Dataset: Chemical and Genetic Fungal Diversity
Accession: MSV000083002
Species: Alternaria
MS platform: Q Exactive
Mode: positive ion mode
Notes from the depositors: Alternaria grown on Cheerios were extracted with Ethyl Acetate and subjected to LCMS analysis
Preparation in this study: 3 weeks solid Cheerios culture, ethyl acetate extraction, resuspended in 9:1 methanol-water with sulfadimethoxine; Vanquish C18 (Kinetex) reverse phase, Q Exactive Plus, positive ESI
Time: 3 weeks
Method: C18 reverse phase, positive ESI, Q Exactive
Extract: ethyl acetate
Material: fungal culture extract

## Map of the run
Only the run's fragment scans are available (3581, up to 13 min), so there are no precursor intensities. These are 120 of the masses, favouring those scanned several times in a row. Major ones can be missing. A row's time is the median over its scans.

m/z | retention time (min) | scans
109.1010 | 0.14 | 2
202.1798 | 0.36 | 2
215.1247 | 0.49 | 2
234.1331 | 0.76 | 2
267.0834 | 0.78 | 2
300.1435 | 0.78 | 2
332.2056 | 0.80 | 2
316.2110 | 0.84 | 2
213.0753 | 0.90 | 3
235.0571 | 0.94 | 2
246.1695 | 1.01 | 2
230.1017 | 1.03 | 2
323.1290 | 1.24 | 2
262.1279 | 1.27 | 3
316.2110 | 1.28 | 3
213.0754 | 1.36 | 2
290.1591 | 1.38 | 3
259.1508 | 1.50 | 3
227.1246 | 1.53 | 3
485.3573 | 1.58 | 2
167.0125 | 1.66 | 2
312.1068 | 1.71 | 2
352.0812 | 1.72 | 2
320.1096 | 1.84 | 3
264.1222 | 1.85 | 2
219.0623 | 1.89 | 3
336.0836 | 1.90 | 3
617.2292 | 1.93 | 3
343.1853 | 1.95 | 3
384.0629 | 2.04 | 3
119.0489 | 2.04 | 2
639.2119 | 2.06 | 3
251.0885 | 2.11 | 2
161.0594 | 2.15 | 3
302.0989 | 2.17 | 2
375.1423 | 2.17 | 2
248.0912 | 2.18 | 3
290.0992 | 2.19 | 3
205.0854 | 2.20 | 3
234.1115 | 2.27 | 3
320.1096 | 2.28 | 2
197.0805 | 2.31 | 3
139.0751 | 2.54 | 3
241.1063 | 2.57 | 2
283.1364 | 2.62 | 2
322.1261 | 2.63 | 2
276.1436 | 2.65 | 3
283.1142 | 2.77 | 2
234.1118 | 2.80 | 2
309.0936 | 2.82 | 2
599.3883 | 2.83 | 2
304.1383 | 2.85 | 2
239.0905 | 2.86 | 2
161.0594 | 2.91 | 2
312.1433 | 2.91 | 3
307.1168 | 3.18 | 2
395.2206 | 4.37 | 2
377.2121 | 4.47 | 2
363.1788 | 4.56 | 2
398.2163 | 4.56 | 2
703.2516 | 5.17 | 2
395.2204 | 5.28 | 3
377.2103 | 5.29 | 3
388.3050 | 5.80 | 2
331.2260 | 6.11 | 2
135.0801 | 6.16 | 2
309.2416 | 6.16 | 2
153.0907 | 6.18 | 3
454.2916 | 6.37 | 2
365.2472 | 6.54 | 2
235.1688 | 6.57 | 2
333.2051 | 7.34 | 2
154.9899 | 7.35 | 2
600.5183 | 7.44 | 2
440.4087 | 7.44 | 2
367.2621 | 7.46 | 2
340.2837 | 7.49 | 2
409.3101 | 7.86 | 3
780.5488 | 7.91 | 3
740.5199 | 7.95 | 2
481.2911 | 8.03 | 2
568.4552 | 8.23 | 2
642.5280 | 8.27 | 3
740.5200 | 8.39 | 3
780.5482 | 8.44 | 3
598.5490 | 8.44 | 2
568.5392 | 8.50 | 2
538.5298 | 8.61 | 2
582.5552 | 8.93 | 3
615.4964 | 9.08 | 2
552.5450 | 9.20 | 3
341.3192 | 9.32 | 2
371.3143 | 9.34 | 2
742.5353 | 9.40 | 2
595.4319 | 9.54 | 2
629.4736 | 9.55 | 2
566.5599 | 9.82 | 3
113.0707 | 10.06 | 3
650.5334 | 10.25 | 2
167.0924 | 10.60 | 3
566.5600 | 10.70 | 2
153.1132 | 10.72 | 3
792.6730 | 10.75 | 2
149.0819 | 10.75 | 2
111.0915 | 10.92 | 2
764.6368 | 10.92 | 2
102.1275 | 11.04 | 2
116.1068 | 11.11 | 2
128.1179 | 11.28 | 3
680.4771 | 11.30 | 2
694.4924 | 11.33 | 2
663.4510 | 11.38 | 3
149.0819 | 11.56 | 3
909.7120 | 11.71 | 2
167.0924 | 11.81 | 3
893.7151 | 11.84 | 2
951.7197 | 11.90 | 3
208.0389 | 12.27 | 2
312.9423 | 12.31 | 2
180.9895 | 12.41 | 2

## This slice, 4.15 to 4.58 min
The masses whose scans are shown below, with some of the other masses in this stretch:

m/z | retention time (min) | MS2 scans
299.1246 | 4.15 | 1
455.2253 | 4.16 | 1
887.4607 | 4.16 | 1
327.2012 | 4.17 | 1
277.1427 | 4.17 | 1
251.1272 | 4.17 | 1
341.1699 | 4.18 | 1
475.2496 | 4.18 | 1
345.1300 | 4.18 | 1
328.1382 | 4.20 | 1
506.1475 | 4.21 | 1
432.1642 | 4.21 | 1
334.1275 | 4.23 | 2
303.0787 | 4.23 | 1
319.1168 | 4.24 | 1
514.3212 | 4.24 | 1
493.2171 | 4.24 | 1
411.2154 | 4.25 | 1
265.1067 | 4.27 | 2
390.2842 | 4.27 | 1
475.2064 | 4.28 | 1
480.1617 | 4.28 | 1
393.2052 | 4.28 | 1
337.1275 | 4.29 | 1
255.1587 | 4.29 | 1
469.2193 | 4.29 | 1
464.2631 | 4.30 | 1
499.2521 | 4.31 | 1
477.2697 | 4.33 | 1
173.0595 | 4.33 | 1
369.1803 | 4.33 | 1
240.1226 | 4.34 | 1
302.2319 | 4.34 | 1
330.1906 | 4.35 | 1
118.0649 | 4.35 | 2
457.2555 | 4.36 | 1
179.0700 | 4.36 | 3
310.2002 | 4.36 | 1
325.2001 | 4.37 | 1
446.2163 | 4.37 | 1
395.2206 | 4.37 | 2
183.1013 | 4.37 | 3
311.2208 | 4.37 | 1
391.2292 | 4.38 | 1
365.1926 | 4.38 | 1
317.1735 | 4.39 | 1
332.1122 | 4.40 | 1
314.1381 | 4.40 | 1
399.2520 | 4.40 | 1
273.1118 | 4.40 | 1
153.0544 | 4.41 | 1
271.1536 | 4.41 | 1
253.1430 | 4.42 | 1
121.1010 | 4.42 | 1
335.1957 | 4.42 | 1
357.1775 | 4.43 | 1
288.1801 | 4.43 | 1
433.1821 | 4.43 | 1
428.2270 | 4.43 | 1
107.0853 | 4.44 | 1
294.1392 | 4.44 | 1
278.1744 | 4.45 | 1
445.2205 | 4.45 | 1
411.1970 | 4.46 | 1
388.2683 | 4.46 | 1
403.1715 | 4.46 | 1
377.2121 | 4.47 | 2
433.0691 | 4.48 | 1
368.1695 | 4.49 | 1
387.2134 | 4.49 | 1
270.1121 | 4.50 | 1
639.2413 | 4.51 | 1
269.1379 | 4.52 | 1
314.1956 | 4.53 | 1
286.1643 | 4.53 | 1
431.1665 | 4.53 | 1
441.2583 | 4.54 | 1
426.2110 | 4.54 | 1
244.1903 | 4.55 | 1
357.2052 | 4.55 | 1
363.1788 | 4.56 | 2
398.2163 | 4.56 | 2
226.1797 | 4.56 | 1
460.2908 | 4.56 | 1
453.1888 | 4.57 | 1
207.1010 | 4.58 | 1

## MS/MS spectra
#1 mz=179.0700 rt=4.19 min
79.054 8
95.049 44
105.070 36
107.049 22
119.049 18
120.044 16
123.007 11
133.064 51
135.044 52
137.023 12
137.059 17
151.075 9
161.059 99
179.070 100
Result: The ion is C10H11O3+. Confidence 1.00.
Assigned peaks:
- 79.054 C6H7+ (loss of C4H4O3)
- 95.049 C6H7O+ (loss of C4H4O2)
- 105.070 C8H9+ (loss of C2H2O3)
- 107.049 C7H7O+ (loss of C3H4O2)
- 119.049 C8H7O+ (loss of C2H4O2)
- 133.064 C9H9O+ (loss of CH2O2)
- 135.044 C8H7O2+ (loss of C2H4O)
- 137.023 C7H5O3+ (loss of C3H6)
- 137.059 C8H9O2+ (loss of C2H2O)
- 151.075 C9H11O2+ (loss of CO)
- 161.059 C10H9O2+ (loss of H2O)
- 179.070 precursor

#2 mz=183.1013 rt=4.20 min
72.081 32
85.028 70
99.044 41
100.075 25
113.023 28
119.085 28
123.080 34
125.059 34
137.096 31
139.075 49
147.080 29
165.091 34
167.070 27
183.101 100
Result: Likely formula C10H14O3 ([M+H]+, ion C10H15O3+). Confidence 0.72.
Assigned peaks:
- 85.028 C4H5O2+ (loss of C6H10O)
- 99.044 C5H7O2+ (loss of C5H8O)
- 113.023 C5H5O3+ (loss of C5H10)
- 119.085 C9H11+ (loss of CH2O2 + H2O)
- 123.080 C8H11O+ (loss of C2H4O2)
- 125.059 C7H9O2+ (loss of C3H6O)
- 137.096 C9H13O+ (loss of CH2O2)
- 139.075 C8H11O2+ (loss of C2H4O)
- 147.080 C10H11O+ (loss of 2 H2O)
- 165.091 C10H13O2+ (loss of H2O)
- 167.070 C9H11O3+ (loss of CH4)
- 183.101 precursor

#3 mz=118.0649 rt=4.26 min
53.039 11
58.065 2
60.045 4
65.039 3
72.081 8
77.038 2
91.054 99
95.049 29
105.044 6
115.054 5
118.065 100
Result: The ion is C8H8N+. Confidence 1.00.
Assigned peaks:
- 53.039 C4H5+ (loss of C4H3N)
- 91.054 C7H7+ (loss of HCN)

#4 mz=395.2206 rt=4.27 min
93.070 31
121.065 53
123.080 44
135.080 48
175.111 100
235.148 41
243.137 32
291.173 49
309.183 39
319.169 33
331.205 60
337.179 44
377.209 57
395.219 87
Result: Ion formula probably C25H31O4+. Confidence 0.63.
Assigned peaks:
- 93.070 C7H9+
- 121.065 C8H9O+
- 123.080 C8H11O+
- 135.080 C9H11O+
- 175.111 C12H15O+
- 235.148 C18H19+ (loss of C7H12O4)
- 243.137 C16H19O2+ (loss of C9H12O2)
- 319.169 C22H23O2+ (loss of C3H8O2)
- 331.205 C24H27O+ (loss of CH2O2 + H2O)
- 337.179 C22H25O3+ (loss of C3H6O)
- 395.219 precursor

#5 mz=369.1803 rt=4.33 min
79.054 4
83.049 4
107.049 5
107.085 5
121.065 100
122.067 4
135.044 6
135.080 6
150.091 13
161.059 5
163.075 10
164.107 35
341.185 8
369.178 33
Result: Likely formula C21H24N2O4 ([M+H]+, ion C21H25N2O4+). Confidence 0.96. Class: Carboxylic acids and derivatives.
Assigned peaks:
- 107.049 C7H7O+
- 107.085 C8H11+
- 121.065 C8H9O+
- 135.044 C8H7O2+
- 135.080 C9H11O+
- 150.091 C9H12NO+
- 161.059 C10H9O2+
- 163.075 C10H11O2+
- 164.107 C10H14NO+
- 341.185 C20H25N2O3+ (loss of CO)
- 369.178 precursor
Candidates for C21H24N2O4 [M+H]+, with the chance of each:
- COc1ccc(CC2NC(=O)C(Cc3ccc(OC)cc3)N(C)C2=O)cc1 (in silico) (0.16)
- COc1ccc(CC2C(=O)N(C)C(Cc3ccc(O)cc3)C(=O)N2C)cc1 (in silico) (0.04)
- something else (0.80)

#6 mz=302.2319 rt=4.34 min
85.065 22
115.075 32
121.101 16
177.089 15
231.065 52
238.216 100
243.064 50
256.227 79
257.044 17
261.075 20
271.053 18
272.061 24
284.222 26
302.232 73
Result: Likely formula C16H31NO4 ([M+H]+, ion C16H32NO4+). Confidence 0.98.
Assigned peaks:
- 85.065 C5H9O+
- 115.075 C6H11O2+ (loss of C10H21NO2)
- 238.216 C15H28NO+ (loss of CH2O2 + H2O)
- 256.227 C15H30NO2+ (loss of CH2O2)
- 284.222 C16H30NO3+ (loss of H2O)
- 302.232 precursor

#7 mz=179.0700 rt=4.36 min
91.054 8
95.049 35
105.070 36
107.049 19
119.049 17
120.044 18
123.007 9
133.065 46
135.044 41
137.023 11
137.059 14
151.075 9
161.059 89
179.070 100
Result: The ion is C10H11O3+. Confidence 1.00.
Assigned peaks:
- 91.054 C7H7+ (loss of C3H4O3)
- 95.049 C6H7O+ (loss of C4H4O2)
- 105.070 C8H9+ (loss of C2H2O3)
- 107.049 C7H7O+ (loss of C3H4O2)
- 119.049 C8H7O+ (loss of C2H4O2)
- 133.065 C9H9O+ (loss of CH2O2)
- 135.044 C8H7O2+ (loss of C2H4O)
- 137.023 C7H5O3+ (loss of C3H6)
- 137.059 C8H9O2+ (loss of C2H2O)
- 151.075 C9H11O2+ (loss of CO)
- 161.059 C10H9O2+ (loss of H2O)
- 179.070 precursor

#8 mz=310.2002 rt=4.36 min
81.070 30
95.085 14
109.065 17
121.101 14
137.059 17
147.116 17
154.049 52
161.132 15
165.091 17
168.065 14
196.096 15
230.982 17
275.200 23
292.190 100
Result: The ion is C17H28NO4+. Confidence 0.98.
Assigned peaks:
- 81.070 C6H9+
- 95.085 C7H11+
- 109.065 C7H9O+
- 137.059 C8H9O2+ (loss of C9H19NO2)
- 147.116 C11H15+ (loss of C6H13NO4)
- 154.049 C7H8NO3+ (loss of C10H20O)
- 161.132 C12H17+ (loss of C5H11NO4)
- 165.091 C10H13O2+ (loss of C7H15NO2)
- 168.065 C8H10NO3+ (loss of C9H18O)
- 196.096 C10H14NO3+ (loss of C7H14O)
- 292.190 C17H26NO3+ (loss of H2O)

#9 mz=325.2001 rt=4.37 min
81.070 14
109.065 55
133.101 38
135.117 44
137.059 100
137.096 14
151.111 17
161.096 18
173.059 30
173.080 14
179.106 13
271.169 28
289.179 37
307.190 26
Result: Likely formula C18H28O5 ([M+H]+, ion C18H29O5+). Confidence 0.80.
Assigned peaks:
- 81.070 C6H9+
- 109.065 C7H9O+
- 133.101 C10H13+ (loss of C8H16O5)
- 135.117 C10H15+ (loss of C8H14O5)
- 137.059 C8H9O2+ (loss of C10H20O3)
- 137.096 C9H13O+ (loss of C9H16O4)
- 151.111 C10H15O+ (loss of C8H14O4)
- 161.096 C11H13O+ (loss of C7H16O4)
- 173.059 C11H9O2+
- 173.080 C8H13O4+ (loss of C10H16O)
- 179.106 C11H15O2+ (loss of C7H14O3)
- 271.169 C18H23O2+ (loss of 3 H2O)
- 289.179 C18H25O3+ (loss of 2 H2O)
- 307.190 C18H27O4+ (loss of H2O)

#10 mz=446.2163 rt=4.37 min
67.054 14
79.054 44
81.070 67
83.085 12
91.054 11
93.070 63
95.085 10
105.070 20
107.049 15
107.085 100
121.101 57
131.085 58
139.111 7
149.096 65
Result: Ranked ion formulas (unconfirmed): C24H32NO7+, score 0.88. The first would be C24H28O7 as [M+NH4]+. Assuming C24H32NO7+: peaks explained: 149.096 C10H13O+, 139.111 C9H15O+, 131.085 C10H11+, 107.085 C8H11+, 107.049 C7H7O+, 105.070 C8H9+, 95.085 C7H11+, 93.070 C7H9+, 91.054 C7H7+, 83.085 C6H11+, 81.070 C6H9+, 79.054 C6H7+, 67.054 C5H7+. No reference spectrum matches.

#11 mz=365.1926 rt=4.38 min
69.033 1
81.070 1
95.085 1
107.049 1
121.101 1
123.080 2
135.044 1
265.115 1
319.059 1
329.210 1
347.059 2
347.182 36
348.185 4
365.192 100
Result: Likely formula C18H30O6 ([M+Na]+, ion C18H30NaO6+). Confidence 0.99.
Assigned peaks:
- 123.080 C8H11O+
- 347.182 C18H28NaO5+ (loss of H2O)
- 365.192 precursor
Candidates for C18H30O6 [M+Na]+, with the chance of each:
- 2,3-Dinor-6-keto-prostaglandin F1 a, CCCCCC(O)C=CC1C(O)CC(O)C1CC(=O)CCC(=O)O (0.08)
- 2,3-Dinor-TXB2 (LMFA03030003), CCCCCC(O)C=CC1OC(O)CC(O)C1CC=CCC(=O)O (0.05)
- something else (0.87)

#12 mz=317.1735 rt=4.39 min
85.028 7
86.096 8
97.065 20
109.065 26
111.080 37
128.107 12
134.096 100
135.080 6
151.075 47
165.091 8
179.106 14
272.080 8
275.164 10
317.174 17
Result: Likely formula C19H24O4 ([M+H]+, ion C19H25O4+). Confidence 0.76.
Assigned peaks:
- 85.028 C4H5O2+
- 97.065 C6H9O+
- 109.065 C7H9O+
- 111.080 C7H11O+
- 135.080 C9H11O+ (loss of C10H14O3)
- 151.075 C9H11O2+ (loss of C10H14O2)
- 165.091 C10H13O2+ (loss of C9H12O2)
- 179.106 C11H15O2+ (loss of C8H10O2)
- 275.164 C17H23O3+ (loss of C2H2O)
- 317.174 precursor

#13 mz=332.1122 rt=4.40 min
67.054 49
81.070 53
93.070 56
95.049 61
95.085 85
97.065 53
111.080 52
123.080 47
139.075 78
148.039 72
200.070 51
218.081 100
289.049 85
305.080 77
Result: The ion is C17H18NO6+. Confidence 0.93.
Assigned peaks:
- 67.054 C5H7+
- 81.070 C6H9+
- 93.070 C7H9+
- 95.049 C6H7O+
- 95.085 C7H11+
- 97.065 C6H9O+
- 111.080 C7H11O+
- 123.080 C8H11O+
- 139.075 C8H11O2+ (loss of C9H7NO4)
- 148.039 C8H6NO2+ (loss of C9H12O4)
- 200.070 C12H10NO2+ (loss of C5H8O4)
- 218.081 C12H12NO3+ (loss of C5H6O3)

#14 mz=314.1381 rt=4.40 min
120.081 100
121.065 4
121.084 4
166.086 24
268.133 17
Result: Likely formula C18H19NO4 ([M+H]+, ion C18H20NO4+). Confidence 0.97. Class: Carboxylic acids and derivatives.
Assigned peaks:
- 120.081 C8H10N+ (loss of C10H10O4)
- 166.086 C9H12NO2+ (loss of C9H8O2)
- 268.133 C17H18NO2+ (loss of CH2O2)
Candidates for C18H19NO4 [M+H]+, with the chance of each:
- O=C(NC(Cc1ccccc1)C(=O)O)C(O)Cc1ccccc1 (in silico) (0.14)
- O=C(O)C(Cc1ccccc1)NC1OC(=O)C2C3C=CC(C3)C12 (0.05)
- something else (0.81)

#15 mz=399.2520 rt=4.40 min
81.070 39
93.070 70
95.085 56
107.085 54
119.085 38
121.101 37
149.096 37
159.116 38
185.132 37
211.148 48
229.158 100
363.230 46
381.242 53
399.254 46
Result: Precursor loses H2O to 381.242, 2 H2O to 363.230. Fragments with one fitting formula: 159.116 C12H15+, 149.096 C10H13O+, 119.085 C9H11+, 107.085 C8H11+, 95.085 C7H11+, 93.070 C7H9+, 81.070 C6H9+. No formula scored well. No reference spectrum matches.

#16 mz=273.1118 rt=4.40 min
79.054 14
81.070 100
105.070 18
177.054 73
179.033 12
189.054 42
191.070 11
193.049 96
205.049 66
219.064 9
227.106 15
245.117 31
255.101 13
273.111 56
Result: The ion is C16H17O4+. Confidence 1.00.
Assigned peaks:
- 79.054 C6H7+ (loss of C10H10O4)
- 81.070 C6H9+ (loss of C10H8O4)
- 105.070 C8H9+ (loss of C8H8O4)
- 177.054 C10H9O3+ (loss of C6H8O)
- 179.033 C9H7O4+ (loss of C7H10)
- 189.054 C11H9O3+ (loss of C5H8O)
- 191.070 C11H11O3+ (loss of C5H6O)
- 193.049 C10H9O4+ (loss of C6H8)
- 205.049 C11H9O4+ (loss of C5H8)
- 219.064 C12H11O4+ (loss of C4H6)
- 227.106 C15H15O2+ (loss of CH2O2)
- 245.117 C15H17O3+ (loss of CO)
- 255.101 C16H15O3+ (loss of H2O)
- 273.111 precursor

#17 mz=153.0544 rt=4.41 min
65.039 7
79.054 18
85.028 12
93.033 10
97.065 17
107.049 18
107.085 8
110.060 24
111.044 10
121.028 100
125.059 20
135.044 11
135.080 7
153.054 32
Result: The ion is C8H9O3+. Confidence 1.00.
Assigned peaks:
- 65.039 C5H5+ (loss of C3H4O3)
- 79.054 C6H7+ (loss of C2H2O3)
- 85.028 C4H5O2+ (loss of C4H4O)
- 93.033 C6H5O+ (loss of C2H4O2)
- 97.065 C6H9O+ (loss of C2O2)
- 107.049 C7H7O+ (loss of CH2O2)
- 111.044 C6H7O2+ (loss of C2H2O)
- 121.028 C7H5O2+ (loss of CH4O)
- 125.059 C7H9O2+ (loss of CO)
- 135.044 C8H7O2+ (loss of H2O)
- 153.054 precursor

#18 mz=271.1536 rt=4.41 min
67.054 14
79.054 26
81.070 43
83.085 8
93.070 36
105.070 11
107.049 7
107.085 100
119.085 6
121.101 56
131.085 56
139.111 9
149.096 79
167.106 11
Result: Likely formula C14H22O5 ([M+H]+, ion C14H23O5+). Confidence 0.82.
Assigned peaks:
- 67.054 C5H7+
- 79.054 C6H7+ (loss of C8H16O5)
- 81.070 C6H9+ (loss of C8H14O5)
- 83.085 C6H11+ (loss of C8H12O5)
- 93.070 C7H9+ (loss of C7H14O5)
- 105.070 C8H9+ (loss of C6H14O5)
- 107.049 C7H7O+ (loss of C7H16O4)
- 107.085 C8H11+ (loss of C6H12O5)
- 119.085 C9H11+ (loss of C5H12O5)
- 131.085 C10H11+
- 139.111 C9H15O+ (loss of C5H8O4)
- 149.096 C10H13O+ (loss of C4H10O4)
- 167.106 C10H15O2+ (loss of C4H8O3)

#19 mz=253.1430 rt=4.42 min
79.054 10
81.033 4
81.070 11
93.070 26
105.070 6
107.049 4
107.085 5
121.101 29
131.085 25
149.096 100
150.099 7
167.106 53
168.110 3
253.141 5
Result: Elutes with scan 18, and together they fit one molecule, C14H22O5, as [M+H]+ there and [M+H-H2O]+ here. The ion is then C14H21O4+.
Assigned peaks:
- 79.054 C6H7+ (loss of C8H14O4)
- 81.070 C6H9+ (loss of C8H12O4)
- 93.070 C7H9+ (loss of C7H12O4)
- 105.070 C8H9+ (loss of C6H12O4)
- 107.085 C8H11+ (loss of C6H10O4)
- 131.085 C10H11+ (loss of C4H10O4)
- 149.096 C10H13O+ (loss of C4H8O3)
- 167.106 C10H15O2+ (loss of C4H6O2)
- 253.141 precursor
Candidates for C14H20O4 [M+H]+, with the chance of each:
- (3,5-dihydroxy-1-adamantyl) 2-methylprop-2-enoate, C=C(C)C(=O)OC12CC3CC(O)(CC(O)(C3)C1)C2 (0.16)
- C=C(C)C(=O)OC1CC2CC1C1CC(O)C(O)C21 (0.06)
- (1,3-dihydroxy-2-adamantyl) 2-methylprop-2-enoate, C=C(C)C(=O)OC1C2(O)CC3CC(C2)CC1(O)C3 (0.05)
- C=C(C)C(=O)OC1CC2CC1C1C(O)C(O)CC21 (0.05)
- [1-(5-oxooxolan-2-yl)cyclohexyl] 2-methylprop-2-enoate, C=C(C)C(=O)OC1(C2CCC(=O)O2)CCCCC1 (0.04)
- something else (0.64)

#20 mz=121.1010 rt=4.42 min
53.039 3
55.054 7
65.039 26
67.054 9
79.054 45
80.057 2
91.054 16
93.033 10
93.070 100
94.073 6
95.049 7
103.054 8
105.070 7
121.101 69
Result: The ion is C9H13+. Confidence 1.00.
Assigned peaks:
- 55.054 C4H7+ (loss of C5H6)
- 65.039 C5H5+ (loss of C4H8)
- 67.054 C5H7+ (loss of C4H6)
- 79.054 C6H7+ (loss of C3H6)
- 91.054 C7H7+ (loss of C2H6)
- 93.070 C7H9+ (loss of C2H4)
- 105.070 C8H9+ (loss of CH4)

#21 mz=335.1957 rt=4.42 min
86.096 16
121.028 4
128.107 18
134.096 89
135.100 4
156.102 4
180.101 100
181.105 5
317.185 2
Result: The ion is C18H27N2O4+. Confidence 1.00. Class: Carboxylic acids and derivatives.
Assigned peaks:
- 86.096 C5H12N+
- 128.107 C7H14NO+
- 134.096 C9H12N+
- 156.102 C8H14NO2+ (loss of C10H13NO2)
- 180.101 C10H14NO2+ (loss of C8H13NO2)

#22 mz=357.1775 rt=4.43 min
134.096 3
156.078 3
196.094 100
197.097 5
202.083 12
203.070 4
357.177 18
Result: Likely formula C18H26N2O4 ([M+Na]+, ion C18H26N2NaO4+). Confidence 1.00. Class: Carboxylic acids and derivatives.
Assigned peaks:
- 196.094 C8H15NNaO3+ (loss of C10H11NO)
- 202.083 C10H13NNaO2+ (loss of C8H13NO2)
- 357.177 precursor
Candidates for C18H26N2O4 [M+Na]+, with the chance of each:
- Simplicilliumtide H, CCC(C)C(NC(C)=O)C(=O)N(C)C(Cc1ccccc1)C(=O)O (0.28)
- CC(=O)NC(CC(C)C)C(=O)N(C)C(Cc1ccccc1)C(=O)O (in silico) (0.10)
- CC(NC(=O)C(C)(C)C)C(=O)N(C)C(Cc1ccccc1)C(=O)O (0.06)
- something else (0.56)

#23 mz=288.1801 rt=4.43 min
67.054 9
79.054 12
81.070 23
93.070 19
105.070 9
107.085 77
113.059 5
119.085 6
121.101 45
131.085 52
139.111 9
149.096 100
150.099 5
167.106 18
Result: Elutes with scan 18, and together they fit one molecule, C14H22O5, as [M+H]+ there and [M+NH4]+ here. That would make the ion C14H26NO5+.
Assigned peaks:
- 67.054 C5H7+
- 79.054 C6H7+
- 81.070 C6H9+
- 93.070 C7H9+ (loss of C7H17NO5)
- 105.070 C8H9+
- 107.085 C8H11+ (loss of C6H15NO5)
- 113.059 C6H9O2+ (loss of C8H17NO3)
- 119.085 C9H11+
- 131.085 C10H11+
- 139.111 C9H15O+ (loss of C5H11NO4)
- 149.096 C10H13O+
- 167.106 C10H15O2+ (loss of C4H11NO3)

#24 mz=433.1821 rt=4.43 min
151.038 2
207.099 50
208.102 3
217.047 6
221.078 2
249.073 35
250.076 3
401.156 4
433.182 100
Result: Likely formula C21H30O8 ([M+Na]+, ion C21H30NaO8+). Confidence 0.98. Class: Prenol lipids.
Assigned peaks:
- 151.038 C8H7O3+
- 207.099 C10H16NaO3+
- 217.047 C10H10NaO4+
- 249.073 C11H14NaO5+ (loss of C10H16O3)
- 401.156 C20H26NaO7+ (loss of CH4O)
- 433.182 precursor
Candidates for C21H30O8 [M+Na]+, with the chance of each:
- C=CC(C)(O)CCC=C(C)C(=O)OC1CC2C(C(=O)OC)=COC(O)C2C1(C)O (in silico) (0.08)
- C=CC(C)(O)CCC=C(C)C(=O)OC1CC2C(C(=O)OC)=COC(O)C2C1CO (in silico) (0.03)
- something else (0.89)

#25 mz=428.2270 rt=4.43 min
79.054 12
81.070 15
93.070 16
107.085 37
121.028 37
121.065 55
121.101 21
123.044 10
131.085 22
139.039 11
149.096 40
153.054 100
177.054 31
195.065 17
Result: Elutes with scan 24, and together they fit one molecule, C21H30O8, as [M+Na]+ there and [M+NH4]+ here. That would make the ion C21H34NO8+.
Assigned peaks:
- 79.054 C6H7+
- 81.070 C6H9+
- 93.070 C7H9+
- 107.085 C8H11+
- 121.028 C7H5O2+
- 121.065 C8H9O+
- 123.044 C7H7O2+
- 131.085 C10H11+
- 139.039 C7H7O3+
- 149.096 C10H13O+
- 153.054 C8H9O3+
- 177.054 C10H9O3+
- 195.065 C10H11O4+

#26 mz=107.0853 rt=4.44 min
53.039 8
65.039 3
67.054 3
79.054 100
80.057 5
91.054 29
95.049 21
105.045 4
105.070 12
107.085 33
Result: The ion is C8H11+. Confidence 1.00.
Assigned peaks:
- 53.039 C4H5+ (loss of C4H6)
- 79.054 C6H7+ (loss of C2H4)
- 91.054 C7H7+ (loss of CH4)
- 107.085 precursor
Candidates for C8H12O [M+H-H2O]+, with the chance of each:
- 2,5-dimethylcyclohexa-2,4-dien-1-ol, CC1=CC=C(C)C(O)C1 (0.07)
- 1,5-dimethylcyclohexa-2,4-dien-1-ol, CC1=CC=CC(C)(O)C1 (0.06)
- 1,4-dimethylcyclohexa-2,4-dien-1-ol, CC1=CCC(C)(O)C=C1 (0.05)
- something else (0.82)

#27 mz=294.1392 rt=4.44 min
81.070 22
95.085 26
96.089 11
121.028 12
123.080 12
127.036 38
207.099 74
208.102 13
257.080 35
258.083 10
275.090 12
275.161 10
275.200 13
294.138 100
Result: Fragments with one fitting formula: 81.070 C6H9+. No formula scored well. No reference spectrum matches.

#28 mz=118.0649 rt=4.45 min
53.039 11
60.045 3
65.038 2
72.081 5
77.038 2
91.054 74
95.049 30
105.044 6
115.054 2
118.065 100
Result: The ion is C8H8N+. Confidence 1.00.
Assigned peaks:
- 53.039 C4H5+ (loss of C4H3N)
- 91.054 C7H7+ (loss of HCN)

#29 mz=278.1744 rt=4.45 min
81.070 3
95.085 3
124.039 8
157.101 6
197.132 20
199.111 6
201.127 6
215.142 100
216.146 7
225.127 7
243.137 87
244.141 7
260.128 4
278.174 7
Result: Likely formula C16H20O3 ([M+NH4]+, ion C16H24NO3+). Confidence 0.99.
Assigned peaks:
- 157.101 C12H13+ (loss of C4H11NO3)
- 197.132 C15H17+
- 199.111 C14H15O+
- 201.127 C14H17O+ (loss of C2H7NO2)
- 215.142 C15H19O+ (loss of CH5NO2)
- 225.127 C16H17O+ (loss of 2 H2O + NH3)
- 243.137 C16H19O2+ (loss of H2O + NH3)
- 278.174 precursor

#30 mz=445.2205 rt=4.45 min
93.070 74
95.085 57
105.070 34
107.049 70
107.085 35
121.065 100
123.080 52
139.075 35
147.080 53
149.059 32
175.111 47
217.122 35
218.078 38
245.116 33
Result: The ion is C25H33O7+. Confidence 1.00.
Assigned peaks:
- 93.070 C7H9+
- 95.085 C7H11+
- 105.070 C8H9+
- 107.049 C7H7O+
- 107.085 C8H11+
- 121.065 C8H9O+
- 123.080 C8H11O+
- 139.075 C8H11O2+
- 147.080 C10H11O+
- 149.059 C9H9O2+
- 175.111 C12H15O+
- 217.122 C14H17O2+
- 245.116 C15H17O3+

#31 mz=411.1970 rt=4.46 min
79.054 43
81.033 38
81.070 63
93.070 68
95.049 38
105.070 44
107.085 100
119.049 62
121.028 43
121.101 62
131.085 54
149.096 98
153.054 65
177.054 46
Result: Fragments with one fitting formula: 153.054 C8H9O3+, 149.096 C10H13O+, 131.085 C10H11+, 107.085 C8H11+, 105.070 C8H9+, 95.049 C6H7O+, 93.070 C7H9+, 81.070 C6H9+, 81.033 C5H5O+, 79.054 C6H7+. Ranked ion formulas (unconfirmed): C16H31N2O10+, score 0.26. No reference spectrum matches.

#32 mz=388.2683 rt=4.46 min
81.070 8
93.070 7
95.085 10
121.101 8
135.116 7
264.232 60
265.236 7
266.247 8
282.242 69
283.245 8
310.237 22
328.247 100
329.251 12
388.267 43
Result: Likely formula C20H37NO6 ([M+H]+, ion C20H38NO6+). Confidence 0.97.
Assigned peaks:
- 81.070 C6H9+
- 93.070 C7H9+
- 95.085 C7H11+
- 135.116 C10H15+
- 264.232 C17H30NO+ (loss of C3H8O5)
- 266.247 C17H32NO+ (loss of C3H6O5)
- 282.242 C17H32NO2+ (loss of C3H6O4)
- 310.237 C18H32NO3+ (loss of C2H6O3)
- 328.247 C18H34NO4+ (loss of C2H4O2)
- 388.267 precursor

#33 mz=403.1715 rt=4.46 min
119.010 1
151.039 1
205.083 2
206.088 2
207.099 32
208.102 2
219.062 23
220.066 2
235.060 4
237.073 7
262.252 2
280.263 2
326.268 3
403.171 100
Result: The ion is C20H28NaO7+. Confidence 0.93.
Assigned peaks:
- 119.010 C5H4NaO2+
- 151.039 C8H7O3+
- 205.083 C10H14NaO3+ (loss of C10H14O4)
- 207.099 C10H16NaO3+ (loss of C10H12O4)
- 219.062 C10H12NaO4+ (loss of C10H16O3)
- 235.060 C12H11O5+ (loss of C8H17NaO2)
- 237.073 C10H14NaO5+ (loss of C10H14O2)
- 403.171 precursor

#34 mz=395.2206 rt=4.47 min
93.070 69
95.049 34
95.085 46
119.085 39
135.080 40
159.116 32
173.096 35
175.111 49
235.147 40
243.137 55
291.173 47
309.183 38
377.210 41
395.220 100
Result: The ion is C25H31O4+. Confidence 1.00.
Assigned peaks:
- 93.070 C7H9+
- 95.049 C6H7O+
- 95.085 C7H11+
- 119.085 C9H11+
- 135.080 C9H11O+
- 159.116 C12H15+
- 173.096 C12H13O+
- 175.111 C12H15O+
- 235.147 C18H19+ (loss of C7H12O4)
- 243.137 C16H19O2+ (loss of C9H12O2)
- 291.173 C21H23O+ (loss of C4H8O3)
- 309.183 C21H25O2+ (loss of C4H6O2)
- 377.210 C25H29O3+ (loss of H2O)
- 395.220 precursor

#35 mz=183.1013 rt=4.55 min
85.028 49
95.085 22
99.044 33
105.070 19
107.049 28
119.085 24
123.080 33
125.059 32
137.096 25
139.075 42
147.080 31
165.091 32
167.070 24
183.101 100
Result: Likely formula C10H14O3 ([M+H]+, ion C10H15O3+). Confidence 0.72.
Assigned peaks:
- 85.028 C4H5O2+ (loss of C6H10O)
- 95.085 C7H11+ (loss of C3H4O3)
- 99.044 C5H7O2+ (loss of C5H8O)
- 105.070 C8H9+ (loss of C2H6O3)
- 107.049 C7H7O+ (loss of C3H8O2)
- 119.085 C9H11+ (loss of CH2O2 + H2O)
- 123.080 C8H11O+ (loss of C2H4O2)
- 125.059 C7H9O2+ (loss of C3H6O)
- 137.096 C9H13O+ (loss of CH2O2)
- 139.075 C8H11O2+ (loss of C2H4O)
- 147.080 C10H11O+ (loss of 2 H2O)
- 165.091 C10H13O2+ (loss of H2O)
- 167.070 C9H11O3+ (loss of CH4)
- 183.101 precursor

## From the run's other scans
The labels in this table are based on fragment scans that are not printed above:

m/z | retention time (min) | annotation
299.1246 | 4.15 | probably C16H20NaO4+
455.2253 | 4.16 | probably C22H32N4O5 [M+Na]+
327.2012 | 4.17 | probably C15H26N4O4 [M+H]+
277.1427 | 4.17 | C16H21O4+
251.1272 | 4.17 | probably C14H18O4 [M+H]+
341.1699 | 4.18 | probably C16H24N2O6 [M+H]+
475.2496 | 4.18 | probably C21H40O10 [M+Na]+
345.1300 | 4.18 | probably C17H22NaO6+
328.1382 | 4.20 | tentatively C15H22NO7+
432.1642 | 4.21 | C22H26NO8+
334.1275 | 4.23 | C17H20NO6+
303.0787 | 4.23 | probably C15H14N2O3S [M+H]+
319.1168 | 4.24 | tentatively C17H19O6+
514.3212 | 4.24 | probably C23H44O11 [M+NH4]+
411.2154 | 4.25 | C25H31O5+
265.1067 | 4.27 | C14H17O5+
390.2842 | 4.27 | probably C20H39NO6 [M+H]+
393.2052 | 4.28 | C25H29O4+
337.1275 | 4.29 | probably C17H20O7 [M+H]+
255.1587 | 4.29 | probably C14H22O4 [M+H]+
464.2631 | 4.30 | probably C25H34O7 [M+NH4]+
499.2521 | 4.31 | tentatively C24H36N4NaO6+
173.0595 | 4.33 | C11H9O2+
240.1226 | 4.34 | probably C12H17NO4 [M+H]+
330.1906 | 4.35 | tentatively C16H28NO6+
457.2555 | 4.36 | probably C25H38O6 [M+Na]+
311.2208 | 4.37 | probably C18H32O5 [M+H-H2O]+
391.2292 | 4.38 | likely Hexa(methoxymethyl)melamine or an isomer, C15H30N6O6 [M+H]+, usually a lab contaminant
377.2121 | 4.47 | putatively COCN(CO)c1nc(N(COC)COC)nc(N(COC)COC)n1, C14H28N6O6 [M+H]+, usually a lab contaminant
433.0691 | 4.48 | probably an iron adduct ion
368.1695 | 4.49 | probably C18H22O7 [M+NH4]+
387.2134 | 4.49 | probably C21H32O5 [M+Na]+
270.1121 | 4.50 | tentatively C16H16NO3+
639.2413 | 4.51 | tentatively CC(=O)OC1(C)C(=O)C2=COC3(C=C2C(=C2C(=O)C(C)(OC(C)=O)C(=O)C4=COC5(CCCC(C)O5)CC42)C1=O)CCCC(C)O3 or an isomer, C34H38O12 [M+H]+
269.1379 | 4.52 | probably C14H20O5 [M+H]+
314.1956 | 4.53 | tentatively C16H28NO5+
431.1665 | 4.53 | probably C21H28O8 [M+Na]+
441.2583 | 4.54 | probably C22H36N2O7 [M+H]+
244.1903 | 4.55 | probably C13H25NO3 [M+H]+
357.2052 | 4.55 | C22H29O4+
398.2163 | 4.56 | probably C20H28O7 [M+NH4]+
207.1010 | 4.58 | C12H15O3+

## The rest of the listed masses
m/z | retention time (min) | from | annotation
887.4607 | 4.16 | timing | probably [2M+Na]+ of the molecule that gives 455.2253 (C22H32N4O5)
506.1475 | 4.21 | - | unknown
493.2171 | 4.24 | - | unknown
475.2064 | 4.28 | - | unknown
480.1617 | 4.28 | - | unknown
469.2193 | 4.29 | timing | probably [M+Na]+ of the molecule that gives 464.2631 (C25H34O7)
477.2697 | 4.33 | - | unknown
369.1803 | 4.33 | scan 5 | probably C21H24N2O4 [M+H]+
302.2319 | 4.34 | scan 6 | probably C16H31NO4 [M+H]+
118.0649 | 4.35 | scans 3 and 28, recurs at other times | C8H8N+ (perhaps background, or a peak's tail)
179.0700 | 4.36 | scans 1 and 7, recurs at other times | C10H11O3+ (perhaps background, or a peak's tail)
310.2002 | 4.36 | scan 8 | C17H28NO4+
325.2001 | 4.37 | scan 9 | probably C18H28O5 [M+H]+
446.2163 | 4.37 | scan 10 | unknown
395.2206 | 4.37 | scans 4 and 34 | tentatively C25H31O4+
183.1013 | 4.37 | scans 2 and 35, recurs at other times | probably C10H14O3 [M+H]+ (perhaps background, or a peak's tail)
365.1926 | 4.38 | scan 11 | probably C18H30O6 [M+Na]+
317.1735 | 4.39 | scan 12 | probably C19H24O4 [M+H]+
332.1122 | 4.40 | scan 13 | C17H18NO6+
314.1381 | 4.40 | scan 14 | probably C18H19NO4 [M+H]+
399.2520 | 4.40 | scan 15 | unknown
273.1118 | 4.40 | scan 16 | C16H17O4+
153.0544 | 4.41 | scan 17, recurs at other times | C8H9O3+ (perhaps background, or a peak's tail)
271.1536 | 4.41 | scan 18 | probably C14H22O5 [M+H]+
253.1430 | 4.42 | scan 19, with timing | probably [M+H-H2O]+ of the molecule that gives 271.1536 (C14H22O5)
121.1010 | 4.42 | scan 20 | C9H13+
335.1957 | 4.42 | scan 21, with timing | probably [M+H]+ of the molecule that gives 357.1775 (C18H26N2O4)
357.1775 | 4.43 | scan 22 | probably C18H26N2O4 [M+Na]+
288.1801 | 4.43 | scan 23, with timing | probably [M+NH4]+ of the molecule that gives 271.1536 (C14H22O5)
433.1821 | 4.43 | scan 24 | probably C21H30O8 [M+Na]+
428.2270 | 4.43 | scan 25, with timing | probably [M+NH4]+ of the molecule that gives 433.1821 (C21H30O8)
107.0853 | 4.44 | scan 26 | C8H11+
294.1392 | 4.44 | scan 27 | unknown
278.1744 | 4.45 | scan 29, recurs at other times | probably C16H20O3 [M+NH4]+ (perhaps background, or a peak's tail)
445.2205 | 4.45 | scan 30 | C25H33O7+
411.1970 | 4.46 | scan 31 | unknown
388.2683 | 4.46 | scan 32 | probably C20H37NO6 [M+H]+
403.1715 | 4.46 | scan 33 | C20H28NaO7+
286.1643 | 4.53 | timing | probably [M+NH4]+ of the molecule that gives 269.1379 (C14H20O5)
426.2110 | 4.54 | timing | probably [M+NH4]+ of the molecule that gives 431.1665 (C21H28O8)
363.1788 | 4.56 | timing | probably [M+H-H2O]+ of the molecule that gives 398.2163 (C20H28O7)
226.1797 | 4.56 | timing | probably [M+H-H2O]+ of the molecule that gives 244.1903 (C13H25NO3)
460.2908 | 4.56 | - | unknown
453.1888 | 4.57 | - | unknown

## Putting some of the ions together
- At 4.16 min, 2 masses probably come from one molecule, C22H32N4O5: 455.2253 [M+Na]+ and 887.4607 [2M+Na]+.
- At 4.30 min, 2 masses probably come from one molecule, C25H34O7: 464.2631 [M+NH4]+ and 469.2193 [M+Na]+.
- At 4.41 min, 3 masses probably come from one molecule, C14H22O5: 271.1536 [M+H]+, 288.1801 [M+NH4]+ and 253.1430 [M+H-H2O]+.
- At 4.43 min, 2 masses probably come from one molecule, C18H26N2O4: 357.1775 [M+Na]+ and 335.1957 [M+H]+.
- At 4.43 min, 2 masses probably come from one molecule, C21H30O8: 433.1821 [M+Na]+ and 428.2270 [M+NH4]+.
- At 4.52 min, 2 masses probably come from one molecule, C14H20O5: 269.1379 [M+H]+ and 286.1643 [M+NH4]+.
- At 4.53 min, 2 masses probably come from one molecule, C21H28O8: 431.1665 [M+Na]+ and 426.2110 [M+NH4]+.
- At 4.55 min, 2 masses probably come from one molecule, C13H25NO3: 244.1903 [M+H]+ and 226.1797 [M+H-H2O]+.
- At 4.56 min, 2 masses probably come from one molecule, C20H28O7: 398.2163 [M+NH4]+ and 363.1788 [M+H-H2O]+.